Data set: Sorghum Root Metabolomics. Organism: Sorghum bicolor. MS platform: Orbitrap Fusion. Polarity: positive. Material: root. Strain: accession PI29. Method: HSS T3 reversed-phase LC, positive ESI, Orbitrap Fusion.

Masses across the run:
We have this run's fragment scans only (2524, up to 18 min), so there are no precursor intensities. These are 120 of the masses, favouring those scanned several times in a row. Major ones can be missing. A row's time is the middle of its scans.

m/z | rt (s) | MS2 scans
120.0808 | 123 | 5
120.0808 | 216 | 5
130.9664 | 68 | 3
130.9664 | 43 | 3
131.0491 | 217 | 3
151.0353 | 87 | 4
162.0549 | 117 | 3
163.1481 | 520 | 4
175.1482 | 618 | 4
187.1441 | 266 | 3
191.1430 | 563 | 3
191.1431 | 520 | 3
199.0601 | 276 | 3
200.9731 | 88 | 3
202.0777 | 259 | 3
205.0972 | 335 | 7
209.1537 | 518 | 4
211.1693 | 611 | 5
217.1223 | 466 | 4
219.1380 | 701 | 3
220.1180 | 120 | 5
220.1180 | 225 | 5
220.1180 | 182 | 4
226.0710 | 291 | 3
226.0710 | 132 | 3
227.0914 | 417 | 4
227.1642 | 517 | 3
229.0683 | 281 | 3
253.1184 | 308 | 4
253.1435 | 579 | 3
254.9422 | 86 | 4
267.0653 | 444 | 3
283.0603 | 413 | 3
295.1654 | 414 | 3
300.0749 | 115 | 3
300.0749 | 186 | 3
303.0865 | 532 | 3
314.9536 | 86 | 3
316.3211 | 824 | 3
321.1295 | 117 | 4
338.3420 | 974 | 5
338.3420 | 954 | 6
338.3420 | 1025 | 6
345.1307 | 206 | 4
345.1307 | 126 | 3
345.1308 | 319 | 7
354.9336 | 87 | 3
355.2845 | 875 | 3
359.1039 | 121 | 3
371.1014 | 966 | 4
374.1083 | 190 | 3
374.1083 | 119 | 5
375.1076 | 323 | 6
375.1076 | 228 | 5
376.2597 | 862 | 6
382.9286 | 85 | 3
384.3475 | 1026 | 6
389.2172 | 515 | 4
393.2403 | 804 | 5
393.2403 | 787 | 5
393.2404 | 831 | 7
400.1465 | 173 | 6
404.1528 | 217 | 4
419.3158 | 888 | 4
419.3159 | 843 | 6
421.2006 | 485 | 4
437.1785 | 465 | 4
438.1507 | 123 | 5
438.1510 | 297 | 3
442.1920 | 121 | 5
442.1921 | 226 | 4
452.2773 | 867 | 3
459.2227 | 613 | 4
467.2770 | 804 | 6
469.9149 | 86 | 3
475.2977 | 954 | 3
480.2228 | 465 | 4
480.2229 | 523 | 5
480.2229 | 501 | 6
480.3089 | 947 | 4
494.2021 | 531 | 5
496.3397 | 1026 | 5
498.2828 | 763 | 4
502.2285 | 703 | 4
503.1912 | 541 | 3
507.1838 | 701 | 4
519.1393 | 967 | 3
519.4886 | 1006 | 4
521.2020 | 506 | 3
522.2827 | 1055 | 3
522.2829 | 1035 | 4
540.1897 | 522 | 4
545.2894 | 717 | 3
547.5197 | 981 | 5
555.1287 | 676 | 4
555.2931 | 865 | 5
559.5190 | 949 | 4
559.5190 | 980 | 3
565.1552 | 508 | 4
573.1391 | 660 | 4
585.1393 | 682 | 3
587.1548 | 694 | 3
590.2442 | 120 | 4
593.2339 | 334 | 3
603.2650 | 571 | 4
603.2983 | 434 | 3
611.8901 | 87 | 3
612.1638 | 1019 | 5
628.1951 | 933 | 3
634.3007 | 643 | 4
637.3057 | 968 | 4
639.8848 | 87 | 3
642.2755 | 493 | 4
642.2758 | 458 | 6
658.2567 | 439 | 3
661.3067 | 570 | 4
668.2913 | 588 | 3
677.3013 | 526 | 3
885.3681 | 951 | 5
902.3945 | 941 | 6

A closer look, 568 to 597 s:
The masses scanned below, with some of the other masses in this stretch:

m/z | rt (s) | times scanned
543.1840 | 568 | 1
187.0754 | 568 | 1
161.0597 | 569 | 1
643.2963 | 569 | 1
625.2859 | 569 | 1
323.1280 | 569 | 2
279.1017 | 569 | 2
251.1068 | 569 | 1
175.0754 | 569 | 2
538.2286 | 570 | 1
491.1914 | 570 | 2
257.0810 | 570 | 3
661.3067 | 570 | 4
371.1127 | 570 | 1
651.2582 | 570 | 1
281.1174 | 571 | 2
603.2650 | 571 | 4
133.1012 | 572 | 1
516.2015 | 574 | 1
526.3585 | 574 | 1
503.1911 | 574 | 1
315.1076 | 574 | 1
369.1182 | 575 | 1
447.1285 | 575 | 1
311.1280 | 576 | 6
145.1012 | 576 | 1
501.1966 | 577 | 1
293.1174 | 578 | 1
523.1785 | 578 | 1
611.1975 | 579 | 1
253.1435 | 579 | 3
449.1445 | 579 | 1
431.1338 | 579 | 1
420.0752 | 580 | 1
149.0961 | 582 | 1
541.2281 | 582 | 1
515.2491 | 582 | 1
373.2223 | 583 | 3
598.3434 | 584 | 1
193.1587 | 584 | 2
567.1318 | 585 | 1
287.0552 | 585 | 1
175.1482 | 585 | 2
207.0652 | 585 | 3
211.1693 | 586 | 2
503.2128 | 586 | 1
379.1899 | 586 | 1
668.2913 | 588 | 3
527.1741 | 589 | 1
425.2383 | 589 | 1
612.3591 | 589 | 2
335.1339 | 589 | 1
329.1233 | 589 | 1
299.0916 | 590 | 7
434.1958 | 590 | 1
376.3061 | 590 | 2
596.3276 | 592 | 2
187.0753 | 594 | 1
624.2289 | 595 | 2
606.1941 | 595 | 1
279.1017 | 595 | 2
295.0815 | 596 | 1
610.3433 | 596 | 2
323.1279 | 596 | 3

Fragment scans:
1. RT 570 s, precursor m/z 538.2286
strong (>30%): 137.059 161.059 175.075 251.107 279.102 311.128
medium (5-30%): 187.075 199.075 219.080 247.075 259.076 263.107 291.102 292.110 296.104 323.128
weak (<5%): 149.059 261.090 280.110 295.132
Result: Tentatively Dehydrodiconiferyl alcohol 4-O-beta-D-glucopyranoside, COc1cc(C2Oc3c(OC)cc(C=CCO)cc3C2CO)ccc1OC1OC(CO)C(O)C(O)C1O or a related isomer (C26H32O11, [M+NH4]+). Class: 2-arylbenzofuran flavonoids.
Assigned peaks: m/z 137.059 C8H9O2+; m/z 149.059 C9H9O2+; m/z 161.059 C10H9O2+; m/z 175.075 C11H11O2+; m/z 187.075 C12H11O2+; m/z 199.075 C13H11O2+; m/z 219.080 C16H11O+; m/z 247.075 C17H11O2+; m/z 251.107 C17H15O2+; m/z 261.090 C18H13O2+; m/z 279.102 C18H15O3+; m/z 295.132 C19H19O3+

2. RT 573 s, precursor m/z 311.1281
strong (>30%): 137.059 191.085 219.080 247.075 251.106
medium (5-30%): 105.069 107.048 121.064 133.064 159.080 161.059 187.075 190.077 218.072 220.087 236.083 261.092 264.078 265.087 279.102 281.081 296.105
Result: The ion is C19H19O4+.
Assigned peaks: m/z 105.069 C8H9+; m/z 107.048 C7H7O+; m/z 121.064 C8H9O+; m/z 133.064 C9H9O+; m/z 137.059 C8H9O2+; m/z 159.080 C11H11O+; m/z 161.059 C10H9O2+; m/z 187.075 C12H11O2+; m/z 191.085 C15H11+; m/z 218.072 C16H10O+•; m/z 219.080 C16H11O+ (C3H8O3 lost); m/z 236.083 C16H12O2+•; m/z 247.075 C17H11O2+; m/z 251.106 C17H15O2+ (C2H4O2 lost)

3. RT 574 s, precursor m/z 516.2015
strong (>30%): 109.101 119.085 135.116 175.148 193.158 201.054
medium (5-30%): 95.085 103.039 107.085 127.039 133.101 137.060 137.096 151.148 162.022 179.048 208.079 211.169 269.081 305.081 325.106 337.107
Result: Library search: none. Ranked ion formulas (unconfirmed): C22H34N3O9S+, score 0.37. Fragments with one fitting formula: 151.148 C11H19+, 137.096 C9H13O+, 137.060 C8H9O2+, 135.116 C10H15+, 133.101 C10H13+, 127.039 C6H7O3+, 119.085 C9H11+, 109.101 C8H13+, 107.085 C8H11+, 103.039 C4H7O3+, 95.085 C7H11+.

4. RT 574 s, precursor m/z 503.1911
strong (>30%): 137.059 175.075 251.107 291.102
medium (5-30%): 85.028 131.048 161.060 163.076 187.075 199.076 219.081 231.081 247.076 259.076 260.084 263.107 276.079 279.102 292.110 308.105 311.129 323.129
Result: Appears at about the same time as scan 1, and the two masses fit one molecule, C26H32O11, as [M+NH4]+ there and [M+H-H2O]+ here. Without that clue: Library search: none. No formula scored well. Fragments with one fitting formula: 137.059 C8H9O2+, 131.048 C9H7O+, 85.028 C4H5O2+.

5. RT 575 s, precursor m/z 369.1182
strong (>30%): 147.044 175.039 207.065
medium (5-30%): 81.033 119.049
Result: The ion is C17H21O9+.
Assigned peaks: m/z 81.033 C5H5O+; m/z 119.049 C8H7O+; m/z 147.044 C9H7O2+; m/z 175.039 C10H7O3+; m/z 207.065 C11H11O4+

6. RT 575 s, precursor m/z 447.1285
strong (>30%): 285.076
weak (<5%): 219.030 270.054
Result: The ion is C22H23O10+.

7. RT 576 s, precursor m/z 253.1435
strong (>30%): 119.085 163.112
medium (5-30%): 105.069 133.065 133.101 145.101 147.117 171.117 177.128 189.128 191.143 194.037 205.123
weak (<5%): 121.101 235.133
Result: The ion is C14H21O4+.
Assigned peaks: m/z 105.069 C8H9+; m/z 119.085 C9H11+; m/z 121.101 C9H13+; m/z 133.065 C9H9O+; m/z 133.101 C10H13+; m/z 145.101 C11H13+; m/z 147.117 C11H15+; m/z 163.112 C11H15O+ (C3H6O3 lost); m/z 171.117 C13H15+; m/z 177.128 C12H17O+ (C2H4O3 lost); m/z 189.128 C13H17O+ (CH2O2 + H2O lost); m/z 191.143 C13H19O+ (CH2O3 lost)

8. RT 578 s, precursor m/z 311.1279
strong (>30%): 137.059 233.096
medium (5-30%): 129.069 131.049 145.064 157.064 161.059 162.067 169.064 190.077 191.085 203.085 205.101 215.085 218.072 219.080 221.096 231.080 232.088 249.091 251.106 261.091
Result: The ion is C19H19O4+.
Assigned peaks: m/z 129.069 C10H9+; m/z 131.049 C9H7O+; m/z 137.059 C8H9O2+; m/z 145.064 C10H9O+; m/z 157.064 C11H9O+; m/z 161.059 C10H9O2+; m/z 169.064 C12H9O+; m/z 190.077 C15H10+•; m/z 191.085 C15H11+; m/z 203.085 C16H11+; m/z 205.101 C16H13+; m/z 215.085 C17H11+; m/z 218.072 C16H10O+•; m/z 219.080 C16H11O+ (C3H8O3 lost); m/z 221.096 C16H13O+ (C3H6O3 lost); m/z 231.080 C17H11O+; m/z 233.096 C17H13O+ (C2H6O3 lost); m/z 249.091 C17H13O2+ (C2H6O2 lost); m/z 251.106 C17H15O2+ (C2H4O2 lost); m/z 261.091 C18H13O2+

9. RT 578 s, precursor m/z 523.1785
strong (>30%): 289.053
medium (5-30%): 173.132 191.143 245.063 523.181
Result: C23H32NaO12+; most likely C23H32O12 as [M+Na]+. No structure assigned. This ion alone may not settle the call.
Assigned peaks: m/z 173.132 C13H17+; m/z 191.143 C13H19O+; m/z 245.063 C8H14NaO7+; m/z 289.053 C9H14NaO9+; m/z 523.181 C23H32NaO12+ precursor

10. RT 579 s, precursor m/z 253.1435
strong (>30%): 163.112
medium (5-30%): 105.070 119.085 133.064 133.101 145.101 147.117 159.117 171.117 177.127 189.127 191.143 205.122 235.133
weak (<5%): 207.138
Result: Level 3: related to the [M+H]+ ion of Lychnopholic acid, C=C1CCC=C(C(=O)O)CC(O)C2C1CC2(C)C, with +O -CH2 (+1.9793 Da). Formula C14H20O4, [M+H]+. The link is tentative.
Assigned peaks: m/z 119.085 C9H11+; m/z 133.064 C9H9O+; m/z 133.101 C10H13+; m/z 145.101 C11H13+; m/z 147.117 C11H15+; m/z 159.117 C12H15+ (C2H6O4 lost); m/z 163.112 C11H15O+ (C3H6O3 lost); m/z 171.117 C13H15+; m/z 177.127 C12H17O+ (C2H4O3 lost); m/z 189.127 C13H17O+ (CH2O2 + H2O lost); m/z 191.143 C13H19O+ (CH2O3 lost); m/z 205.122 C13H17O2+ (CH4O2 lost); m/z 207.138 C13H19O2+ (CH2O2 lost)

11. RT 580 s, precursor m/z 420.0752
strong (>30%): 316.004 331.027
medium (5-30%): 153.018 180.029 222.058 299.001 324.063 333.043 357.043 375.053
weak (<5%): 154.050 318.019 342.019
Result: The ion is C19H18NO8S+.

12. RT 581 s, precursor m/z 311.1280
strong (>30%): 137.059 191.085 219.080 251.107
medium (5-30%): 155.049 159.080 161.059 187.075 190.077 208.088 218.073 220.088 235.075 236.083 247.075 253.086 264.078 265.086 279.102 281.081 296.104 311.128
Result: The ion is C19H19O4+.
Assigned peaks: m/z 137.059 C8H9O2+; m/z 155.049 C11H7O+; m/z 159.080 C11H11O+; m/z 161.059 C10H9O2+; m/z 187.075 C12H11O2+; m/z 191.085 C15H11+; m/z 218.073 C16H10O+•; m/z 219.080 C16H11O+ (C3H8O3 lost); m/z 235.075 C16H11O2+ (C3H8O2 lost); m/z 236.083 C16H12O2+•; m/z 247.075 C17H11O2+; m/z 251.107 C17H15O2+ (C2H4O2 lost); m/z 253.086 C16H13O3+ (C3H6O lost); m/z 264.078 C17H12O3+•; m/z 265.086 C17H13O3+ (C2H6O lost); m/z 279.102 C18H15O3+ (CH4O lost); m/z 296.104 C18H16O4+•; m/z 311.128 C19H19O4+ precursor

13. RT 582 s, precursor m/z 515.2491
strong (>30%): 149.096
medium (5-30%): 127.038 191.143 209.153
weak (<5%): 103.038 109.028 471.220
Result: The ion is C25H39O11+.
Assigned peaks: m/z 103.038 C4H7O3+; m/z 109.028 C6H5O2+; m/z 127.038 C6H7O3+; m/z 149.096 C10H13O+; m/z 191.143 C13H19O+; m/z 209.153 C13H21O2+; m/z 471.220 C23H35O10+ (C2H4O lost)

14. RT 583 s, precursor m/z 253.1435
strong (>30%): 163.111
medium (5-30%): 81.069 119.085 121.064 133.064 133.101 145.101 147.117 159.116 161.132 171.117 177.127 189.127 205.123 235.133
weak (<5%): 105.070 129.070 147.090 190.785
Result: The ion is C14H21O4+.
Assigned peaks: m/z 81.069 C6H9+; m/z 105.070 C8H9+; m/z 119.085 C9H11+; m/z 121.064 C8H9O+; m/z 129.070 C10H9+; m/z 133.064 C9H9O+; m/z 133.101 C10H13+; m/z 145.101 C11H13+; m/z 147.117 C11H15+; m/z 159.116 C12H15+ (C2H6O4 lost); m/z 161.132 C12H17+ (C2H4O4 lost); m/z 163.111 C11H15O+ (C3H6O3 lost); m/z 171.117 C13H15+; m/z 177.127 C12H17O+ (C2H4O3 lost); m/z 189.127 C13H17O+ (CH2O2 + H2O lost); m/z 205.123 C13H17O2+ (CH4O2 lost); m/z 235.133 C14H19O3+ (H2O lost)

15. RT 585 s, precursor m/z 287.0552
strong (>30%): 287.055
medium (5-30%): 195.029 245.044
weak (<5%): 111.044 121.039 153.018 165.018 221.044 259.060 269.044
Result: The ion is C15H11O6+. Class: Coumarins and derivatives.
Assigned peaks: m/z 153.018 C7H5O4+; m/z 165.018 C8H5O4+; m/z 195.029 C9H7O5+ (C6H4O lost); m/z 221.044 C11H9O5+ (C4H2O lost); m/z 245.044 C13H9O5+ (C2H2O lost); m/z 259.060 C14H11O5+ (CO lost); m/z 269.044 C15H9O5+ (H2O lost); m/z 287.055 C15H11O6+ precursor

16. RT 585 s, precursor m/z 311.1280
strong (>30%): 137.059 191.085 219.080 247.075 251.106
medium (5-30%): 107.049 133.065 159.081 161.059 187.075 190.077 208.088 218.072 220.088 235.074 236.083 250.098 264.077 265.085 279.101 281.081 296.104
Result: The ion is C19H19O4+.
Assigned peaks: m/z 107.049 C7H7O+; m/z 133.065 C9H9O+; m/z 137.059 C8H9O2+; m/z 159.081 C11H11O+; m/z 161.059 C10H9O2+; m/z 187.075 C12H11O2+; m/z 191.085 C15H11+; m/z 218.072 C16H10O+•; m/z 219.080 C16H11O+ (C3H8O3 lost); m/z 220.088 C16H12O+•; m/z 235.074 C16H11O2+ (C3H8O2 lost); m/z 236.083 C16H12O2+•; m/z 247.075 C17H11O2+; m/z 251.106 C17H15O2+ (C2H4O2 lost); m/z 264.077 C17H12O3+•; m/z 265.085 C17H13O3+ (C2H6O lost); m/z 279.101 C18H15O3+ (CH4O lost); m/z 296.104 C18H16O4+•

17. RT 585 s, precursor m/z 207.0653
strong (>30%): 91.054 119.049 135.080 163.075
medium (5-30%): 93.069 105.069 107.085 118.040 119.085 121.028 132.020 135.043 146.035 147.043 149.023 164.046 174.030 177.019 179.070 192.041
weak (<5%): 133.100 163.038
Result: The ion is C11H11O4+.
Assigned peaks: m/z 91.054 C7H7+; m/z 93.069 C7H9+; m/z 105.069 C8H9+; m/z 107.085 C8H11+ (C3O4 lost); m/z 119.049 C8H7O+ (C3H4O3 lost); m/z 119.085 C9H11+ (C2O4 lost); m/z 121.028 C7H5O2+ (C4H6O2 lost); m/z 135.043 C8H7O2+ (C3H4O2 lost); m/z 135.080 C9H11O+ (C2O3 lost); m/z 146.035 C9H6O2+•; m/z 147.043 C9H7O2+ (C2H4O2 lost); m/z 149.023 C8H5O3+ (C3H6O lost); m/z 163.038 C9H7O3+ (C2H4O lost); m/z 163.075 C10H11O2+ (CO2 lost); m/z 164.046 C9H8O3+•; m/z 177.019 C9H5O4+ (C2H6 lost); m/z 179.070 C10H11O3+ (CO lost); m/z 192.041 C10H8O4+•

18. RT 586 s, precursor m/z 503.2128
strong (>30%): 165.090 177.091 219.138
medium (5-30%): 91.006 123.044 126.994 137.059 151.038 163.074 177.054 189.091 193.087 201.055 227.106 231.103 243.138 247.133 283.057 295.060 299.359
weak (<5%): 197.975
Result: Best ion formula, uncertain: C23H35O12+.
Assigned peaks: m/z 123.044 C7H7O2+; m/z 137.059 C8H9O2+; m/z 151.038 C8H7O3+; m/z 163.074 C10H11O2+; m/z 165.090 C10H13O2+; m/z 177.054 C10H9O3+; m/z 177.091 C11H13O2+; m/z 189.091 C12H13O2+; m/z 201.055 C12H9O3+; m/z 219.138 C14H19O2+; m/z 227.106 C15H15O2+; m/z 243.138 C16H19O2+; m/z 247.133 C15H19O3+

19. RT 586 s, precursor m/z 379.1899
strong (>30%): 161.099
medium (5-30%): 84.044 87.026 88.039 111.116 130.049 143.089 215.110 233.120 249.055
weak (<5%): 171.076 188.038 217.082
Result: C16H31N2O6S+; most likely C16H30N2O6S as [M+H]+. No structure assigned. Class: Carboxylic acids and derivatives.
Assigned peaks: m/z 84.044 C4H6NO+; m/z 87.026 C4H7S+; m/z 88.039 C3H6NO2+; m/z 111.116 C8H15+; m/z 130.049 C5H8NO3+; m/z 143.089 C8H15S+; m/z 161.099 C8H17OS+; m/z 171.076 C7H11N2O3+; m/z 188.038 C7H10NO3S+; m/z 215.110 C11H19O2S+; m/z 217.082 C8H13N2O5+; m/z 233.120 C11H21O3S+

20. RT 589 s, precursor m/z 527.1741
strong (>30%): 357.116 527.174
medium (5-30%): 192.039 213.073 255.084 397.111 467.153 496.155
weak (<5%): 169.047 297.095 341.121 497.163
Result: C22H32NaO13+; most likely C22H32O13 as [M+Na]+. No structure assigned.
Assigned peaks: m/z 169.047 C6H10NaO4+; m/z 192.039 C8H9NaO4+•; m/z 213.073 C8H14NaO5+; m/z 297.095 C14H17O7+; m/z 341.121 C16H21O8+; m/z 357.116 C16H21O9+; m/z 397.111 C18H21O10+; m/z 467.153 C22H27O11+; m/z 527.174 C22H32NaO13+ precursor

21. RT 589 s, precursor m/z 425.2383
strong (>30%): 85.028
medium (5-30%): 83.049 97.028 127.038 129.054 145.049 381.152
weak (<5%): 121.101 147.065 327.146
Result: C19H37O10+; most likely C19H36O10 as [M+H]+. No structure assigned.
Assigned peaks: m/z 83.049 C5H7O+; m/z 85.028 C4H5O2+; m/z 97.028 C5H5O2+; m/z 121.101 C9H13+; m/z 127.038 C6H7O3+; m/z 129.054 C6H9O3+; m/z 145.049 C6H9O4+; m/z 147.065 C6H11O4+

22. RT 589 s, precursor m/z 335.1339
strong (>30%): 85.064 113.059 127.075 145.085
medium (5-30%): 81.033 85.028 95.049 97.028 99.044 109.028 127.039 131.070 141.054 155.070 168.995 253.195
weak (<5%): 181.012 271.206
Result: The ion is C14H23O9+. A better scan would help confirm this.
Assigned peaks: m/z 81.033 C5H5O+; m/z 85.028 C4H5O2+; m/z 85.064 C5H9O+; m/z 95.049 C6H7O+; m/z 97.028 C5H5O2+; m/z 99.044 C5H7O2+; m/z 109.028 C6H5O2+; m/z 113.059 C6H9O2+; m/z 127.039 C6H7O3+; m/z 127.075 C7H11O2+; m/z 131.070 C6H11O3+; m/z 141.054 C7H9O3+; m/z 145.085 C7H13O3+; m/z 155.070 C8H11O3+; m/z 181.012 C8H5O5+

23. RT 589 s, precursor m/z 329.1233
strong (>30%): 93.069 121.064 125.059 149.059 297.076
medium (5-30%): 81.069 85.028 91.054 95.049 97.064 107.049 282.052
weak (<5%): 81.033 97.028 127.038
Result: The ion is C15H21O8+. Class: Prenol lipids.
Assigned peaks: m/z 81.033 C5H5O+; m/z 81.069 C6H9+; m/z 85.028 C4H5O2+; m/z 91.054 C7H7+; m/z 93.069 C7H9+; m/z 95.049 C6H7O+; m/z 97.028 C5H5O2+; m/z 97.064 C6H9O+; m/z 107.049 C7H7O+; m/z 121.064 C8H9O+; m/z 125.059 C7H9O2+; m/z 127.038 C6H7O3+; m/z 149.059 C9H9O2+
Possible structures for C15H22O9 [M+H-H2O]+ (probability): aucubin, OCC1=CC(O)C2C=COC(OC3OC(CO)C(O)C(O)C3O)C12 (0.48); other (0.52)

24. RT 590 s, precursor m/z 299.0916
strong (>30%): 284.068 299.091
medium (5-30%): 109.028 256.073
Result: C17H15O5+; most likely C17H14O5 as [M+H]+. No structure assigned. Class: Flavonoids.
Assigned peaks: m/z 109.028 C6H5O2+; m/z 256.073 C15H12O4+•; m/z 284.068 C16H12O5+•; m/z 299.091 C17H15O5+ precursor
Possible structures for C17H14O5 [M+H]+ (probability): Apigenin dimethyl ether, COc1ccc(-c2cc(=O)c3c(O)cc(OC)cc3o2)cc1 (0.12); other (0.88)

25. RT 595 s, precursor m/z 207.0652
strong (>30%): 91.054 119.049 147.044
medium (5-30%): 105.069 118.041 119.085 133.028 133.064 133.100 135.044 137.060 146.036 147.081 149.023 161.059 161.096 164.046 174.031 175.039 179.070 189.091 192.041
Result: The ion is C11H11O4+. Class: Cinnamic acids and derivatives.
Assigned peaks: m/z 91.054 C7H7+; m/z 105.069 C8H9+; m/z 118.041 C8H6O+•; m/z 119.049 C8H7O+ (C3H4O3 lost); m/z 119.085 C9H11+ (C2O4 lost); m/z 133.028 C8H5O2+ (C3H6O2 lost); m/z 133.064 C9H9O+ (C2H2O3 lost); m/z 135.044 C8H7O2+ (C3H4O2 lost); m/z 137.060 C8H9O2+ (C3H2O2 lost); m/z 146.036 C9H6O2+•; m/z 147.044 C9H7O2+ (C2H4O2 lost); m/z 149.023 C8H5O3+ (C3H6O lost); m/z 161.059 C10H9O2+ (CH2O2 lost); m/z 164.046 C9H8O3+•; m/z 174.031 C10H6O3+•; m/z 175.039 C10H7O3+ (CH4O lost); m/z 179.070 C10H11O3+ (CO lost); m/z 192.041 C10H8O4+•

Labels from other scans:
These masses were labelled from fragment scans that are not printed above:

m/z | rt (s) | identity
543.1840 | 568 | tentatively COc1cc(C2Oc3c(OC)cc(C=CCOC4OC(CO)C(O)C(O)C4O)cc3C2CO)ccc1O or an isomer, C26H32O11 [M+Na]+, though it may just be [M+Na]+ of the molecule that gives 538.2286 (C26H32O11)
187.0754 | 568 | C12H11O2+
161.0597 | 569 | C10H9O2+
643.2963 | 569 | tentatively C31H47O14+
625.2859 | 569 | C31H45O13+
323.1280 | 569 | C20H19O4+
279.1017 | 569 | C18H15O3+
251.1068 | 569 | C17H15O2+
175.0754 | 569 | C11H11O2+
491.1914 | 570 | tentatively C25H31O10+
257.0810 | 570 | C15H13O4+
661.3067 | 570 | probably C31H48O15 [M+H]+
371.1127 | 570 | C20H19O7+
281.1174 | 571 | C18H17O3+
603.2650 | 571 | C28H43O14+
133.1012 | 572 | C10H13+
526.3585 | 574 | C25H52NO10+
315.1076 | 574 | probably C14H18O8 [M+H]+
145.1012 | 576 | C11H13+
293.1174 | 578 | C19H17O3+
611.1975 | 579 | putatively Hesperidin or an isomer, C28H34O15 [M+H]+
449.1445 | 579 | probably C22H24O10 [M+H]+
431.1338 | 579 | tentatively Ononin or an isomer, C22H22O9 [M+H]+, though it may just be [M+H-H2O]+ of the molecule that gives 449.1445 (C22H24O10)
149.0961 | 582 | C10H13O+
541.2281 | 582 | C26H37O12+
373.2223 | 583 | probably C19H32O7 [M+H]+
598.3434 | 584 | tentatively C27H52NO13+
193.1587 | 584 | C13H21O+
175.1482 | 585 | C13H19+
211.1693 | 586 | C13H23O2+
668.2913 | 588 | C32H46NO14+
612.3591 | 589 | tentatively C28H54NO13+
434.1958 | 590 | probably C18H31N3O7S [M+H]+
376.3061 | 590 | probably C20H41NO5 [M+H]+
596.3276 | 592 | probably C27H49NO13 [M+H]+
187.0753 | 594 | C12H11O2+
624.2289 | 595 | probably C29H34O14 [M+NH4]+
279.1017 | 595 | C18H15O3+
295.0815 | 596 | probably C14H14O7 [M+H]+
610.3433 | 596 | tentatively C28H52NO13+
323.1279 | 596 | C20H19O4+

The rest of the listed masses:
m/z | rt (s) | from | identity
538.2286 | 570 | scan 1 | tentatively Dehydrodiconiferyl alcohol 4-O-beta-D-glucopyranoside or an isomer, C26H32O11 [M+NH4]+
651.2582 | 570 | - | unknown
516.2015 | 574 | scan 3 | unknown
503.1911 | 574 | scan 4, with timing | probably [M+H-H2O]+ of the molecule that gives 538.2286 (C26H32O11)
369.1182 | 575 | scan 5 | C17H21O9+
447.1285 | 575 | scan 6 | probably C22H23O10+
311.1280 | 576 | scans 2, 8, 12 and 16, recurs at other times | C19H19O4+ (perhaps background, or a peak's tail)
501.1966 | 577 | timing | probably [M+H]+ of the molecule that gives 523.1785 (C23H32O12)
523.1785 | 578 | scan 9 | probably C23H32O12 [M+Na]+
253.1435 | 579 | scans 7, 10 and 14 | probably C14H20O4 [M+H]+
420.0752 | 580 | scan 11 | probably C19H18NO8S+
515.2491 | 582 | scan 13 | C25H39O11+
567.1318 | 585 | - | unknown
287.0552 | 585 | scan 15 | C15H11O6+
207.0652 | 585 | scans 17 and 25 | C11H11O4+
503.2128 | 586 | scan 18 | tentatively C23H35O12+
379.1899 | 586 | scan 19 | probably C16H30N2O6S [M+H]+
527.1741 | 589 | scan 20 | probably C22H32O13 [M+Na]+
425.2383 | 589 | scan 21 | probably C19H36O10 [M+H]+
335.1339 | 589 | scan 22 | probably C14H23O9+
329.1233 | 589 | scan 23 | C15H21O8+
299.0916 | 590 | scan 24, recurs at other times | probably C17H14O5 [M+H]+ (perhaps background, or a peak's tail)
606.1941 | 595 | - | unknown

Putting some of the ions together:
- At 570 s, 2 masses probably come from one molecule, tentatively Dehydrodiconiferyl alcohol 4-O-beta-D-glucopyranoside or an isomer (C26H32O11): 538.2286 [M+NH4]+ and 503.1911 [M+H-H2O]+.
- At 578 s, 2 masses probably come from one molecule, C23H32O12: 523.1785 [M+Na]+ and 501.1966 [M+H]+.